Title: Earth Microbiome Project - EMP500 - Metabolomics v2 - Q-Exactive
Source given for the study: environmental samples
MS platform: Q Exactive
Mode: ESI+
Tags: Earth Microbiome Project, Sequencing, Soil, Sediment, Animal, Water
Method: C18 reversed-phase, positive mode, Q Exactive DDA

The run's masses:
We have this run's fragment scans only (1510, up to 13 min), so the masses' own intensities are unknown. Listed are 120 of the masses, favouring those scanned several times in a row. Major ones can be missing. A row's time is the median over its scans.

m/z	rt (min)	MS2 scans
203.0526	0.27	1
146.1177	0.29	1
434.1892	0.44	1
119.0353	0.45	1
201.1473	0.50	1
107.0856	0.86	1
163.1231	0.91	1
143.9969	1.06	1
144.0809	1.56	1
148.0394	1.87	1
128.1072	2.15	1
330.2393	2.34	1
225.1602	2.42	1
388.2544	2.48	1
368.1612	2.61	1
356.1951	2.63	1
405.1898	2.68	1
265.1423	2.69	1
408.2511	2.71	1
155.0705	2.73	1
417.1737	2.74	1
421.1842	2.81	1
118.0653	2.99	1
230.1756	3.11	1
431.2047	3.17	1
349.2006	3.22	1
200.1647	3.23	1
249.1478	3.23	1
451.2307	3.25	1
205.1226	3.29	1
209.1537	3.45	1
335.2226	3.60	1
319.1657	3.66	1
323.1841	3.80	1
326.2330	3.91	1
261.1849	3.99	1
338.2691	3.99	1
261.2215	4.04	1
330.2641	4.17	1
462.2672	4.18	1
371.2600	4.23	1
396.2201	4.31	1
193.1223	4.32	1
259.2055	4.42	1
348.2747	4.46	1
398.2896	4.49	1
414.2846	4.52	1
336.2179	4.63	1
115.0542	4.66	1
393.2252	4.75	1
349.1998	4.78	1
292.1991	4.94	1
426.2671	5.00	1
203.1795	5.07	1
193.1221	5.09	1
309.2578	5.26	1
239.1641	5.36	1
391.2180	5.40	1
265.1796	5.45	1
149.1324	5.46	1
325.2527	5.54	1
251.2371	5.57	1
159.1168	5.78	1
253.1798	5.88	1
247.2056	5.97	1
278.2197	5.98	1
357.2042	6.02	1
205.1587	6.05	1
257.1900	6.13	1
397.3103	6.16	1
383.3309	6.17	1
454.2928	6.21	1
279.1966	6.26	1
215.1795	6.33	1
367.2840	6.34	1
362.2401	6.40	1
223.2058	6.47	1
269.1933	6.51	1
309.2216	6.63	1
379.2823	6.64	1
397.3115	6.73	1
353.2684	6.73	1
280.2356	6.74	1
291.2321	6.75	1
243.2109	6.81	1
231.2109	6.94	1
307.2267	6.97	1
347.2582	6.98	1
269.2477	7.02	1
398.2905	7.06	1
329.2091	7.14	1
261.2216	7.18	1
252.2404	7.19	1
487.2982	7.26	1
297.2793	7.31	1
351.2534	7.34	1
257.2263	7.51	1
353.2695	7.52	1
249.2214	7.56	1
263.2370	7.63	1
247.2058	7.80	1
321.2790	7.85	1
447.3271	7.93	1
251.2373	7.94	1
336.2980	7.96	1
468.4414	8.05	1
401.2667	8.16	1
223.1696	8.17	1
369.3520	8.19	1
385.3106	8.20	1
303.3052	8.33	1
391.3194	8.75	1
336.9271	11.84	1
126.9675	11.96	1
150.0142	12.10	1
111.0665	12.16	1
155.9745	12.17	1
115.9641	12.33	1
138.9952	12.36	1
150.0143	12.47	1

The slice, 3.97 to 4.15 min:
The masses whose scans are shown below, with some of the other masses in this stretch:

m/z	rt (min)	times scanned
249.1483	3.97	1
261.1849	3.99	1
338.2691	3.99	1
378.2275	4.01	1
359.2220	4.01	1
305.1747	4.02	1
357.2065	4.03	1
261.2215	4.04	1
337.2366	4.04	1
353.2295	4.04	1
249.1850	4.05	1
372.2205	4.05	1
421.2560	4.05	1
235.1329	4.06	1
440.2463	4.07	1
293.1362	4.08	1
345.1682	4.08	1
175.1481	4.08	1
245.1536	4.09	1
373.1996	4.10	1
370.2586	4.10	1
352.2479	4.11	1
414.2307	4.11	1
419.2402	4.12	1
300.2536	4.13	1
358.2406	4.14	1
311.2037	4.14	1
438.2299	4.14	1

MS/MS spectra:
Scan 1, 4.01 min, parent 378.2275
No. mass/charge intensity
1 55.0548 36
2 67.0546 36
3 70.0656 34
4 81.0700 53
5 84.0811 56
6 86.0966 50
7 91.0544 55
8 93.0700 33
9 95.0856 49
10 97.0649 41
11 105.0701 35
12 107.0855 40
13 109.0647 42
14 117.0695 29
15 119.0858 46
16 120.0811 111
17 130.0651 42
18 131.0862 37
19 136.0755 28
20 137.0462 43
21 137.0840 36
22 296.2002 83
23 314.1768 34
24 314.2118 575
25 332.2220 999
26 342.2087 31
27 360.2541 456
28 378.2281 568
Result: C21H32NO5+; most likely C21H31NO5 as [M+H]+. No structure assigned.
Peak assignments: 378.2281 = precursor; 332.2220 = C20H30NO3+ loss of CH2O2; 314.2118 = C20H28NO2+ loss of CH2O2 + H2O; 296.2002 = C20H26NO+; 130.0651 = C9H8N+; 120.0811 = C8H10N+; 119.0858 = C9H11+; 109.0647 = C7H9O+; 107.0855 = C8H11+; 97.0649 = C6H9O+; 95.0856 = C7H11+; 91.0544 = C7H7+; 86.0966 = C5H12N+; 84.0811 = C5H10N+; 81.0700 = C6H9+
Possible structures for C21H31NO5 [M+H]+ (probability): 0.14 O=C(O)CCCCCCCCCCC(=O)NC(Cc1ccccc1)C(=O)O (in silico); 0.86 not listed

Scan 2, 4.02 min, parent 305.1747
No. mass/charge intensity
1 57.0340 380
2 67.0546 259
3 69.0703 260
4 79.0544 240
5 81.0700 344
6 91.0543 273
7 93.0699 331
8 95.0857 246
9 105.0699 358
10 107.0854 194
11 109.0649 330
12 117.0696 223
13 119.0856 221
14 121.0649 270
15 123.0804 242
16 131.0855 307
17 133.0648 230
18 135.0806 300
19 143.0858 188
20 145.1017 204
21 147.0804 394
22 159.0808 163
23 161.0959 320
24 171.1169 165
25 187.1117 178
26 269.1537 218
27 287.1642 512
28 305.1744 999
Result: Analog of Resocortol (CCC(=O)C1(O)CCC2C3CCC4=CC(=O)CCC4(C)C3C(O)CC21C); mass difference -56.0626, -C4H8. (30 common, 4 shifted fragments) So [M+H]+ of C18H24O4. Treat the relationship as a lead only.
Peak assignments: 305.1744 = precursor; 269.1537 = C18H21O2+ loss of 2 H2O; 187.1117 = C13H15O+ loss of C5H10O3; 161.0959 = C11H13O+ loss of C7H12O3; 147.0804 = C10H11O+ loss of C8H14O3; 143.0858 = C11H11+ loss of C7H14O4; 135.0806 = C9H11O+ loss of C9H14O3; 123.0804 = C8H11O+ loss of C10H14O3; 121.0649 = C8H9O+ loss of C10H16O3; 119.0856 = C9H11+ loss of C9H14O4; 117.0696 = C9H9+ loss of C9H16O4; 109.0649 = C7H9O+ loss of C11H16O3; 107.0854 = C8H11+ loss of C10H14O4; 105.0699 = C8H9+; 95.0857 = C7H11+; 93.0699 = C7H9+; 91.0543 = C7H7+; 81.0700 = C6H9+; 79.0544 = C6H7+; 69.0703 = C5H9+; 67.0546 = C5H7+; 57.0340 = C3H5O+

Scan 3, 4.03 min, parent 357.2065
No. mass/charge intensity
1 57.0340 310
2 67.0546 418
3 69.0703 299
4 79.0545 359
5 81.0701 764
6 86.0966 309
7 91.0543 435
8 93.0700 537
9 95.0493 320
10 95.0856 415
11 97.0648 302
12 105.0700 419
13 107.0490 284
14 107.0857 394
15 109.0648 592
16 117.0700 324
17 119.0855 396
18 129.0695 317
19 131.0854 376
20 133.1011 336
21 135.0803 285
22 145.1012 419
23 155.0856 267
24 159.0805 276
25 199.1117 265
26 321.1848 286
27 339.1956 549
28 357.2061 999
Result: Losses from the precursor: H2O to 339.1956, 2 H2O to 321.1848. By mass alone: 155.0856 C12H11+, 135.0803 C9H11O+, 129.0695 C10H9+, 119.0855 C9H11+, 117.0700 C9H9+, 109.0648 C7H9O+, 107.0857 C8H11+, 107.0490 C7H7O+, 105.0700 C8H9+, 97.0648 C6H9O+, 95.0856 C7H11+, 95.0493 C6H7O+, 93.0700 C7H9+, 91.0543 C7H7+, 86.0966 C5H12N+, 81.0701 C6H9+, 79.0545 C6H7+, 69.0703 C5H9+, 67.0546 C5H7+, 57.0340 C3H5O+. Possible markers: 91.0543 (benzyl or tropylium), 86.0966 (leucine or isoleucine immonium). No confident formula. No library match.

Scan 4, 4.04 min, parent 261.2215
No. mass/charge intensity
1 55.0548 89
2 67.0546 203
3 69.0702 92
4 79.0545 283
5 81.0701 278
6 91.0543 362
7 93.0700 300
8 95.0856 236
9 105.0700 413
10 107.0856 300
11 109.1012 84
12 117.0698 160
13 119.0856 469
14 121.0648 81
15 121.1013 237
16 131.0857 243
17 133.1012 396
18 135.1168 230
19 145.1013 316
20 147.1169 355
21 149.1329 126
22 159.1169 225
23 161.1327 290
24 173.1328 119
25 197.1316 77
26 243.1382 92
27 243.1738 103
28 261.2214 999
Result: Ion formula C18H29O+; adduct and structure open.
Peak assignments: 261.2214 = precursor; 173.1328 = C13H17+ loss of C5H12O; 161.1327 = C12H17+ loss of C6H12O; 149.1329 = C11H17+ loss of C7H12O; 121.0648 = C8H9O+ loss of C10H20; 119.0856 = C9H11+ loss of C9H18O; 117.0698 = C9H9+ loss of C9H20O; 109.1012 = C8H13+ loss of C10H16O; 107.0856 = C8H11+ loss of C10H18O; 105.0700 = C8H9+ loss of C10H20O; 95.0856 = C7H11+ loss of C11H18O; 93.0700 = C7H9+ loss of C11H20O; 91.0543 = C7H7+ loss of C11H22O; 81.0701 = C6H9+ loss of C12H20O; 79.0545 = C6H7+ loss of C12H22O; 69.0702 = C5H9+ loss of C13H20O; 67.0546 = C5H7+ loss of C13H22O; 55.0548 = C4H7+

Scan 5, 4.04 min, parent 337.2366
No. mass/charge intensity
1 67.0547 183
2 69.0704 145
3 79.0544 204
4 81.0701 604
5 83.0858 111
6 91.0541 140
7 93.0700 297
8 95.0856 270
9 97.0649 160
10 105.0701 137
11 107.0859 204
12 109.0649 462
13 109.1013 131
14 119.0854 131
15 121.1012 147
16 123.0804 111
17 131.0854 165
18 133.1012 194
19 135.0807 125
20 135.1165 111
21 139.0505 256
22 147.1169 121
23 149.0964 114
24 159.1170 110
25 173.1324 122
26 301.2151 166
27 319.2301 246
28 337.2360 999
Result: Losses from the precursor: 2 H2O to 301.2151. By mass alone: 173.1324 C13H17+, 149.0964 C10H13O+, 135.0807 C9H11O+, 123.0804 C8H11O+, 119.0854 C9H11+, 109.1013 C8H13+, 109.0649 C7H9O+, 107.0859 C8H11+, 105.0701 C8H9+, 97.0649 C6H9O+, 95.0856 C7H11+, 93.0700 C7H9+, 91.0541 C7H7+, 83.0858 C6H11+, 81.0701 C6H9+, 79.0544 C6H7+, 69.0704 C5H9+, 67.0547 C5H7+. Possible markers: 91.0541 (benzyl or tropylium). No confident formula. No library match.

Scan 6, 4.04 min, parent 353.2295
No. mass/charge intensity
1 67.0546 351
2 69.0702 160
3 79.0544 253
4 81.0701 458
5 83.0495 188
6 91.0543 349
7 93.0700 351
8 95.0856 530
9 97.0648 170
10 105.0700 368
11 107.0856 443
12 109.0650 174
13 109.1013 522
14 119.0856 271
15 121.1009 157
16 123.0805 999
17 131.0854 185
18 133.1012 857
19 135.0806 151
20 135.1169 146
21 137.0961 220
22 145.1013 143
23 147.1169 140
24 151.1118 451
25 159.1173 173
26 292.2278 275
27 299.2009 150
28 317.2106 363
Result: By mass alone: 151.1118 C10H15O+, 137.0961 C9H13O+, 135.0806 C9H11O+, 123.0805 C8H11O+, 119.0856 C9H11+, 109.1013 C8H13+, 109.0650 C7H9O+, 107.0856 C8H11+, 105.0700 C8H9+, 97.0648 C6H9O+, 95.0856 C7H11+, 93.0700 C7H9+, 91.0543 C7H7+, 83.0495 C5H7O+, 81.0701 C6H9+, 79.0544 C6H7+, 69.0702 C5H9+, 67.0546 C5H7+. Possible markers: 91.0543 (benzyl or tropylium). No confident formula. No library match.

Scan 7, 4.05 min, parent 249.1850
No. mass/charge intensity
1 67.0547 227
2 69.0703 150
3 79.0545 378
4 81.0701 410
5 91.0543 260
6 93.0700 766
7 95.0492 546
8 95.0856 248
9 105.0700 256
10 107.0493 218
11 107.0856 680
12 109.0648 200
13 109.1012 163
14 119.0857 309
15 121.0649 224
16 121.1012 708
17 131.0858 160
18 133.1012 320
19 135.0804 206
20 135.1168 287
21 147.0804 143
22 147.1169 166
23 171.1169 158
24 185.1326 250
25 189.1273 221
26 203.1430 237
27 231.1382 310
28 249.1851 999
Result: Ion formula C16H25O2+; adduct and structure open.
Peak assignments: 249.1851 = precursor; 203.1430 = C14H19O+ loss of C2H6O; 189.1273 = C13H17O+ loss of C3H8O; 185.1326 = C14H17+; 171.1169 = C13H15+; 147.0804 = C10H11O+ loss of C6H14O; 135.0804 = C9H11O+ loss of C7H14O; 121.0649 = C8H9O+ loss of C8H16O; 119.0857 = C9H11+ loss of C7H14O2; 109.1012 = C8H13+ loss of C8H12O2; 109.0648 = C7H9O+ loss of C9H16O; 107.0856 = C8H11+ loss of C8H14O2; 107.0493 = C7H7O+ loss of C9H18O; 105.0700 = C8H9+ loss of C8H16O2; 95.0856 = C7H11+ loss of C9H14O2; 95.0492 = C6H7O+ loss of C10H18O; 93.0700 = C7H9+ loss of C9H16O2; 91.0543 = C7H7+ loss of C9H18O2; 81.0701 = C6H9+ loss of C10H16O2; 79.0545 = C6H7+ loss of C10H18O2; 69.0703 = C5H9+ loss of C11H16O2; 67.0547 = C5H7+ loss of C11H18O2

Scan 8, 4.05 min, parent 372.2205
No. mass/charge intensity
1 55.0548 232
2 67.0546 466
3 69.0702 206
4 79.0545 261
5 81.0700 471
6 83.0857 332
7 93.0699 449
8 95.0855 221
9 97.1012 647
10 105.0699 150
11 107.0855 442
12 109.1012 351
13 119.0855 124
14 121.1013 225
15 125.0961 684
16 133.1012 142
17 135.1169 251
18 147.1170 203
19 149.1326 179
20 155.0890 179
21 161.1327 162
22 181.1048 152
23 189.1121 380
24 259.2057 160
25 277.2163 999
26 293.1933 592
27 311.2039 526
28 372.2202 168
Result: Ion C19H34NO4S+; neutral C19H33NO4S, RDBE 4; structure open.
Peak assignments: 372.2202 = precursor; 311.2039 = C18H31O2S+ loss of CH3NO2; 293.1933 = C18H29OS+ loss of CH5NO3; 277.2163 = C18H29O2+ loss of CH5NO2S; 259.2057 = C18H27O+; 189.1121 = C9H17O4+ loss of C10H17NS; 181.1048 = C11H17S+ loss of C8H17NO4; 161.1327 = C12H17+; 155.0890 = C9H15S+; 149.1326 = C11H17+; 125.0961 = C8H13O+; 119.0855 = C9H11+; 109.1012 = C8H13+; 107.0855 = C8H11+; 105.0699 = C8H9+; 97.1012 = C7H13+; 95.0855 = C7H11+; 93.0699 = C7H9+; 83.0857 = C6H11+; 81.0700 = C6H9+; 79.0545 = C6H7+; 69.0702 = C5H9+; 67.0546 = C5H7+; 55.0548 = C4H7+

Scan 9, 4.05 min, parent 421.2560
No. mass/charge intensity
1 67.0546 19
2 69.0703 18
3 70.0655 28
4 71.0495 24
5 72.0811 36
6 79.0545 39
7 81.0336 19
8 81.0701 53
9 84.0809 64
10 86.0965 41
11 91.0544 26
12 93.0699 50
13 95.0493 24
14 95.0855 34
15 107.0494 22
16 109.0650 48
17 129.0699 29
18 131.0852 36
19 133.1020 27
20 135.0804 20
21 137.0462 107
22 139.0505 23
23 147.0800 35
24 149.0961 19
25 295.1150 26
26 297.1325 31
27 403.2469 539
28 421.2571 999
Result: By mass alone: 129.0699 C10H9+, 109.0650 C7H9O+, 95.0855 C7H11+, 93.0699 C7H9+, 86.0965 C5H12N+, 84.0809 C5H10N+, 81.0701 C6H9+, 79.0545 C6H7+, 72.0811 C4H10N+, 70.0655 C4H8N+. No confident formula. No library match.

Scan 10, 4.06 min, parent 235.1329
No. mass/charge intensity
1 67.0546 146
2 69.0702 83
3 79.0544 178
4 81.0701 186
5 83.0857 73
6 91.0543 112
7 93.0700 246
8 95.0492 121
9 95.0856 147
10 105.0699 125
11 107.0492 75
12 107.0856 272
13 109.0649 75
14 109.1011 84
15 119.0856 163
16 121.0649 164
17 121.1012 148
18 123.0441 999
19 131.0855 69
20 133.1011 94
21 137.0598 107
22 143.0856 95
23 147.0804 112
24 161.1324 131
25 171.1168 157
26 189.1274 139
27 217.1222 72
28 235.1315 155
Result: Ion formula C14H19O3+; adduct and structure open.
Peak assignments: 235.1315 = precursor; 217.1222 = C14H17O2+ loss of H2O; 189.1274 = C13H17O+ loss of CH2O2; 171.1168 = C13H15+ loss of CH2O2 + H2O; 161.1324 = C12H17+ loss of C2H2O3; 147.0804 = C10H11O+ loss of C4H8O2; 143.0856 = C11H11+ loss of C3H8O3; 137.0598 = C8H9O2+ loss of C6H10O; 123.0441 = C7H7O2+ loss of C7H12O; 121.0649 = C8H9O+ loss of C6H10O2; 119.0856 = C9H11+ loss of C5H8O3; 109.1011 = C8H13+ loss of C6H6O3; 109.0649 = C7H9O+ loss of C7H10O2; 107.0856 = C8H11+ loss of C6H8O3; 107.0492 = C7H7O+ loss of C7H12O2; 105.0699 = C8H9+ loss of C6H10O3; 95.0856 = C7H11+ loss of C7H8O3; 95.0492 = C6H7O+ loss of C8H12O2; 93.0700 = C7H9+ loss of C7H10O3; 91.0543 = C7H7+ loss of C7H12O3; 83.0857 = C6H11+ loss of C8H8O3; 81.0701 = C6H9+ loss of C8H10O3; 79.0544 = C6H7+ loss of C8H12O3; 69.0702 = C5H9+ loss of C9H10O3; 67.0546 = C5H7+ loss of C9H12O3

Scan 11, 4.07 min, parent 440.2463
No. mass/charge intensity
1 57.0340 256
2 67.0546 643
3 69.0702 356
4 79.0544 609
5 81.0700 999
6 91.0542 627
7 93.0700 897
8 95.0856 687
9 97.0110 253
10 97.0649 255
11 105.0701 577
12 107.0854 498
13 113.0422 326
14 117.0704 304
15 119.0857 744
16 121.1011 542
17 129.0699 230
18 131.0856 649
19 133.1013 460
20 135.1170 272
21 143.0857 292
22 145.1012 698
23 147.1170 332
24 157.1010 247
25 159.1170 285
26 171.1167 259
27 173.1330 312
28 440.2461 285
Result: Tentatively LTE4, CCCCCC=CCC=CC=CC=CC(SCC(N)C(=O)O)C(O)CCCC(=O)O or a related isomer (C23H37NO5S, [M+H]+).
Peak assignments: 440.2461 = precursor; 173.1330 = C13H17+; 171.1167 = C13H15+; 157.1010 = C12H13+; 143.0857 = C11H11+; 129.0699 = C10H9+; 119.0857 = C9H11+; 117.0704 = C9H9+; 113.0422 = C6H9S+; 107.0854 = C8H11+; 105.0701 = C8H9+; 97.0649 = C6H9O+; 97.0110 = C5H5S+; 95.0856 = C7H11+; 93.0700 = C7H9+; 91.0542 = C7H7+; 81.0700 = C6H9+; 79.0544 = C6H7+; 69.0702 = C5H9+; 67.0546 = C5H7+; 57.0340 = C3H5O+

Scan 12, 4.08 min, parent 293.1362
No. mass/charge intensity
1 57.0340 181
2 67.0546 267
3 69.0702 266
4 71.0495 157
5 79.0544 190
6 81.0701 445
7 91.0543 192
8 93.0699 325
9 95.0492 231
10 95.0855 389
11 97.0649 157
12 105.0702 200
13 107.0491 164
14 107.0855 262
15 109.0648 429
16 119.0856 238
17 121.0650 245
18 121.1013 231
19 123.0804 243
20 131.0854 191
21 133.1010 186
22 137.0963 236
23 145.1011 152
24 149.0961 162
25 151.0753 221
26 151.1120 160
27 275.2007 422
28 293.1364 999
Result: Tentative composition C14H22NaO5+.
Peak assignments: 293.1364 = precursor; 151.1120 = C10H15O+ loss of C4H7NaO4; 151.0753 = C9H11O2+ loss of C5H11NaO3; 149.0961 = C10H13O+ loss of C4H9NaO4; 137.0963 = C9H13O+ loss of C5H9NaO4; 123.0804 = C8H11O+ loss of C6H11NaO4; 121.0650 = C8H9O+ loss of C6H13NaO4; 119.0856 = C9H11+ loss of C5H11NaO5; 109.0648 = C7H9O+ loss of C7H13NaO4; 107.0855 = C8H11+ loss of C6H11NaO5; 107.0491 = C7H7O+ loss of C7H15NaO4; 105.0702 = C8H9+ loss of C6H13NaO5; 97.0649 = C6H9O+ loss of C8H13NaO4; 95.0855 = C7H11+ loss of C7H11NaO5; 95.0492 = C6H7O+ loss of C8H15NaO4; 93.0699 = C7H9+; 91.0543 = C7H7+; 81.0701 = C6H9+; 79.0544 = C6H7+; 71.0495 = C4H7O+; 69.0702 = C5H9+; 67.0546 = C5H7+; 57.0340 = C3H5O+

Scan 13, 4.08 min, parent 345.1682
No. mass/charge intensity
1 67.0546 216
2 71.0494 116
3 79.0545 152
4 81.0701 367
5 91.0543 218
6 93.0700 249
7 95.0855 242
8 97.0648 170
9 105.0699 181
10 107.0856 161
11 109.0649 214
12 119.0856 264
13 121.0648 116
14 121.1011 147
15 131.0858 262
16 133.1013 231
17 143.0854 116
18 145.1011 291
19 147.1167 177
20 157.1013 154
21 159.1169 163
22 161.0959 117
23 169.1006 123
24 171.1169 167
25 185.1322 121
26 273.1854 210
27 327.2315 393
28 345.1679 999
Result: Tentative composition C20H25O5+. A better scan would help confirm this.
Peak assignments: 345.1679 = precursor; 273.1854 = C18H25O2+ loss of C2O3; 185.1322 = C14H17+ loss of C6H8O5; 171.1169 = C13H15+ loss of C7H10O5; 169.1006 = C13H13+ loss of C7H12O5; 161.0959 = C11H13O+ loss of C9H12O4; 157.1013 = C12H13+ loss of C8H12O5; 143.0854 = C11H11+; 121.0648 = C8H9O+; 119.0856 = C9H11+; 109.0649 = C7H9O+; 107.0856 = C8H11+; 105.0699 = C8H9+; 97.0648 = C6H9O+; 95.0855 = C7H11+; 93.0700 = C7H9+; 91.0543 = C7H7+; 81.0701 = C6H9+; 79.0545 = C6H7+; 71.0494 = C4H7O+; 67.0546 = C5H7+

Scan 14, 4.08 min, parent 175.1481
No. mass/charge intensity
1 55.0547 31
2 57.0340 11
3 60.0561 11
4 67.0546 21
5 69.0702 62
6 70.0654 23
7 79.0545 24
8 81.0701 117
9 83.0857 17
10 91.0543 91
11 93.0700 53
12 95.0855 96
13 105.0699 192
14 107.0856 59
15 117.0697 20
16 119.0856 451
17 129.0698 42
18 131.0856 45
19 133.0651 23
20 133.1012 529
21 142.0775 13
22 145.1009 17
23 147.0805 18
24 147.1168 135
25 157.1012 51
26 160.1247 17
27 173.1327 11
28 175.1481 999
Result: Ion formula C13H19+; adduct and structure open.
Peak assignments: 175.1481 = precursor; 119.0856 = C9H11+ loss of C4H8; 107.0856 = C8H11+ loss of C5H8; 105.0699 = C8H9+ loss of C5H10; 95.0855 = C7H11+ loss of C6H8; 93.0700 = C7H9+ loss of C6H10; 91.0543 = C7H7+ loss of C6H12; 81.0701 = C6H9+ loss of C7H10; 79.0545 = C6H7+ loss of C7H12; 69.0702 = C5H9+ loss of C8H10; 55.0547 = C4H7+ loss of C9H12
Possible structures for C13H20O [M+H-H2O]+ (probability): 0.12 2,5,5-trimethyl-1,3,6,7-tetrahydronaphthalen-2-ol, CC1(O)CC=C2C(=CCCC2(C)C)C1; 0.03 CC1=CC2=CC(O)CC(C)(C)C2CC1 (in silico); 0.85 not listed

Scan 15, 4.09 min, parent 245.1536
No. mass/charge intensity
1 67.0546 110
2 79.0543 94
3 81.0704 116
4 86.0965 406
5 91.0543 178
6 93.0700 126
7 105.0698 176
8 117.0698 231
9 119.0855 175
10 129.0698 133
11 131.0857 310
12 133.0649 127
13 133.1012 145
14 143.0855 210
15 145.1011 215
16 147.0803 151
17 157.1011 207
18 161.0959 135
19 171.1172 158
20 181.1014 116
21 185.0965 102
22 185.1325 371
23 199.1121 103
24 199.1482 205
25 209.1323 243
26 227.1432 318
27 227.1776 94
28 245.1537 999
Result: Losses from the precursor: H2O to 227.1432, 2 H2O to 209.1323, CH2O2 to 199.1482, C2H4O2 to 185.1325. By mass alone: 171.1172 C13H15+, 157.1011 C12H13+, 143.0855 C11H11+, 129.0698 C10H9+, 119.0855 C9H11+, 117.0698 C9H9+, 105.0698 C8H9+, 93.0700 C7H9+, 91.0543 C7H7+, 86.0965 C5H12N+, 81.0704 C6H9+, 79.0543 C6H7+, 67.0546 C5H7+. Possible markers: 91.0543 (benzyl or tropylium), 86.0965 (leucine or isoleucine immonium). No confident formula. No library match.

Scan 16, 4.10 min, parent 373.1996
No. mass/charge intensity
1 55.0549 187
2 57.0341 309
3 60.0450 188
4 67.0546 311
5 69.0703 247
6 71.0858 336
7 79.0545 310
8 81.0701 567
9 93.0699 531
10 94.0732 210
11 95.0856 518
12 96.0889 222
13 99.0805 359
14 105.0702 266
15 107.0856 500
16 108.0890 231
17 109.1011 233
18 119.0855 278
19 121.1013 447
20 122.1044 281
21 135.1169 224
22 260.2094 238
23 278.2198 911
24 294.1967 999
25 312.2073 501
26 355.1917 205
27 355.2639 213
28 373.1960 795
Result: By mass alone: 119.0855 C9H11+, 109.1011 C8H13+, 107.0856 C8H11+, 105.0702 C8H9+, 99.0805 C6H11O+, 95.0856 C7H11+, 93.0699 C7H9+, 81.0701 C6H9+, 79.0545 C6H7+, 71.0858 C5H11+, 69.0703 C5H9+, 67.0546 C5H7+, 60.0450 C2H6NO+, 57.0341 C3H5O+, 55.0549 C4H7+. No confident formula. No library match.

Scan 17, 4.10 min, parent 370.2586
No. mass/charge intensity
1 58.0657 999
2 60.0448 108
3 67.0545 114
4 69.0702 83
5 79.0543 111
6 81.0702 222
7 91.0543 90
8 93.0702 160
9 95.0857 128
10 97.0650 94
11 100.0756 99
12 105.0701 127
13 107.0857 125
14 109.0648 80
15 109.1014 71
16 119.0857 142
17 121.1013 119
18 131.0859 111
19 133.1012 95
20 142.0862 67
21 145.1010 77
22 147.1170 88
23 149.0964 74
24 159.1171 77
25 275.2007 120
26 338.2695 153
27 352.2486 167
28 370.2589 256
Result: Ion formula C20H36NO5+; adduct and structure open.
Peak assignments: 370.2589 = precursor; 352.2486 = C20H34NO4+ loss of H2O; 275.2007 = C18H27O2+; 149.0964 = C10H13O+; 142.0862 = C7H12NO2+; 119.0857 = C9H11+; 109.1014 = C8H13+; 109.0648 = C7H9O+; 107.0857 = C8H11+; 105.0701 = C8H9+; 100.0756 = C5H10NO+; 97.0650 = C6H9O+; 95.0857 = C7H11+; 93.0702 = C7H9+; 91.0543 = C7H7+; 81.0702 = C6H9+; 79.0543 = C6H7+; 69.0702 = C5H9+; 67.0545 = C5H7+; 60.0448 = C2H6NO+; 58.0657 = C3H8N+

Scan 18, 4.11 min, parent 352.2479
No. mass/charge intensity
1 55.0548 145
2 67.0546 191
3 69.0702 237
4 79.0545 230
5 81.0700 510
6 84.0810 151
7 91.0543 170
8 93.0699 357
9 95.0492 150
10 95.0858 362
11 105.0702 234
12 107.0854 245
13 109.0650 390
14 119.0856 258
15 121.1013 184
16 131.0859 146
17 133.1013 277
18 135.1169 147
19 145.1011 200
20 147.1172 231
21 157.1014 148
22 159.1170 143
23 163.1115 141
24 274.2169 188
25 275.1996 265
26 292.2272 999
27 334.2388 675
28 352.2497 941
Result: Ion formula C20H34NO4+; adduct and structure open.
Peak assignments: 352.2497 = precursor; 334.2388 = C20H32NO3+ loss of H2O; 292.2272 = C18H30NO2+ loss of C2H4O2; 275.1996 = C18H27O2+ loss of C2H7NO2; 274.2169 = C18H28NO+ loss of C2H6O3; 163.1115 = C11H15O+ loss of C9H19NO3; 157.1014 = C12H13+; 119.0856 = C9H11+; 109.0650 = C7H9O+; 107.0854 = C8H11+; 105.0702 = C8H9+; 95.0858 = C7H11+; 95.0492 = C6H7O+; 93.0699 = C7H9+; 91.0543 = C7H7+; 84.0810 = C5H10N+; 81.0700 = C6H9+; 79.0545 = C6H7+; 69.0702 = C5H9+; 67.0546 = C5H7+; 55.0548 = C4H7+

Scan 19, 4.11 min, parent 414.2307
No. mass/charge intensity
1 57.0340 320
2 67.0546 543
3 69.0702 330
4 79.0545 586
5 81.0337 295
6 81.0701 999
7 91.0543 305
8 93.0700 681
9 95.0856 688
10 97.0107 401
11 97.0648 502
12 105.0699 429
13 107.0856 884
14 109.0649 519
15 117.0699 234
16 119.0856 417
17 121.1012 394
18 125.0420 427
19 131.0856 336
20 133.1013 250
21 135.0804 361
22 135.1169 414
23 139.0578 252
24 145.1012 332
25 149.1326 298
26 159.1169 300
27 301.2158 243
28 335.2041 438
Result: Tentative composition C21H36NO5S+.
Peak assignments: 335.2041 = C20H31O2S+ loss of CH5NO3; 301.2158 = C20H29O2+; 149.1326 = C11H17+; 139.0578 = C8H11S+; 135.0804 = C9H11O+; 125.0420 = C7H9S+; 119.0856 = C9H11+; 117.0699 = C9H9+; 109.0649 = C7H9O+; 107.0856 = C8H11+; 105.0699 = C8H9+; 97.0648 = C6H9O+; 97.0107 = C5H5S+; 95.0856 = C7H11+; 93.0700 = C7H9+; 91.0543 = C7H7+; 81.0701 = C6H9+; 81.0337 = C5H5O+; 79.0545 = C6H7+; 69.0702 = C5H9+; 67.0546 = C5H7+; 57.0340 = C3H5O+

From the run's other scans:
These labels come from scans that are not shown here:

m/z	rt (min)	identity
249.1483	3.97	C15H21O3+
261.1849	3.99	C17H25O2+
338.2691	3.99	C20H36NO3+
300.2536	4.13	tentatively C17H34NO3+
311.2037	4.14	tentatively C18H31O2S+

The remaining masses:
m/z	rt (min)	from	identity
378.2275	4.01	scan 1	probably C21H31NO5 [M+H]+
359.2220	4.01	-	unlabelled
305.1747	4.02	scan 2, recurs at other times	probably C18H24O4 [M+H]+ (perhaps background, or a peak's tail)
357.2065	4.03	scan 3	unlabelled
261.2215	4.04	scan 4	C18H29O+
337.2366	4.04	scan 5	unlabelled
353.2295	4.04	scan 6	unlabelled
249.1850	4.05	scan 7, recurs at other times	C16H25O2+ (perhaps background, or a peak's tail)
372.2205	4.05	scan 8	C19H34NO4S+
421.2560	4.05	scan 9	unlabelled
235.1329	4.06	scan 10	C14H19O3+
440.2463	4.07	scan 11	tentatively LTE4 or an isomer, C23H37NO5S [M+H]+
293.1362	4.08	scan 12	tentatively C14H22NaO5+
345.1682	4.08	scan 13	tentatively C20H25O5+
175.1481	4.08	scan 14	C13H19+
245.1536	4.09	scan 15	unlabelled
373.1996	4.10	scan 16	unlabelled
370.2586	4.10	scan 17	C20H36NO5+
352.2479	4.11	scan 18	C20H34NO4+
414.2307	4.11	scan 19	tentatively C21H36NO5S+
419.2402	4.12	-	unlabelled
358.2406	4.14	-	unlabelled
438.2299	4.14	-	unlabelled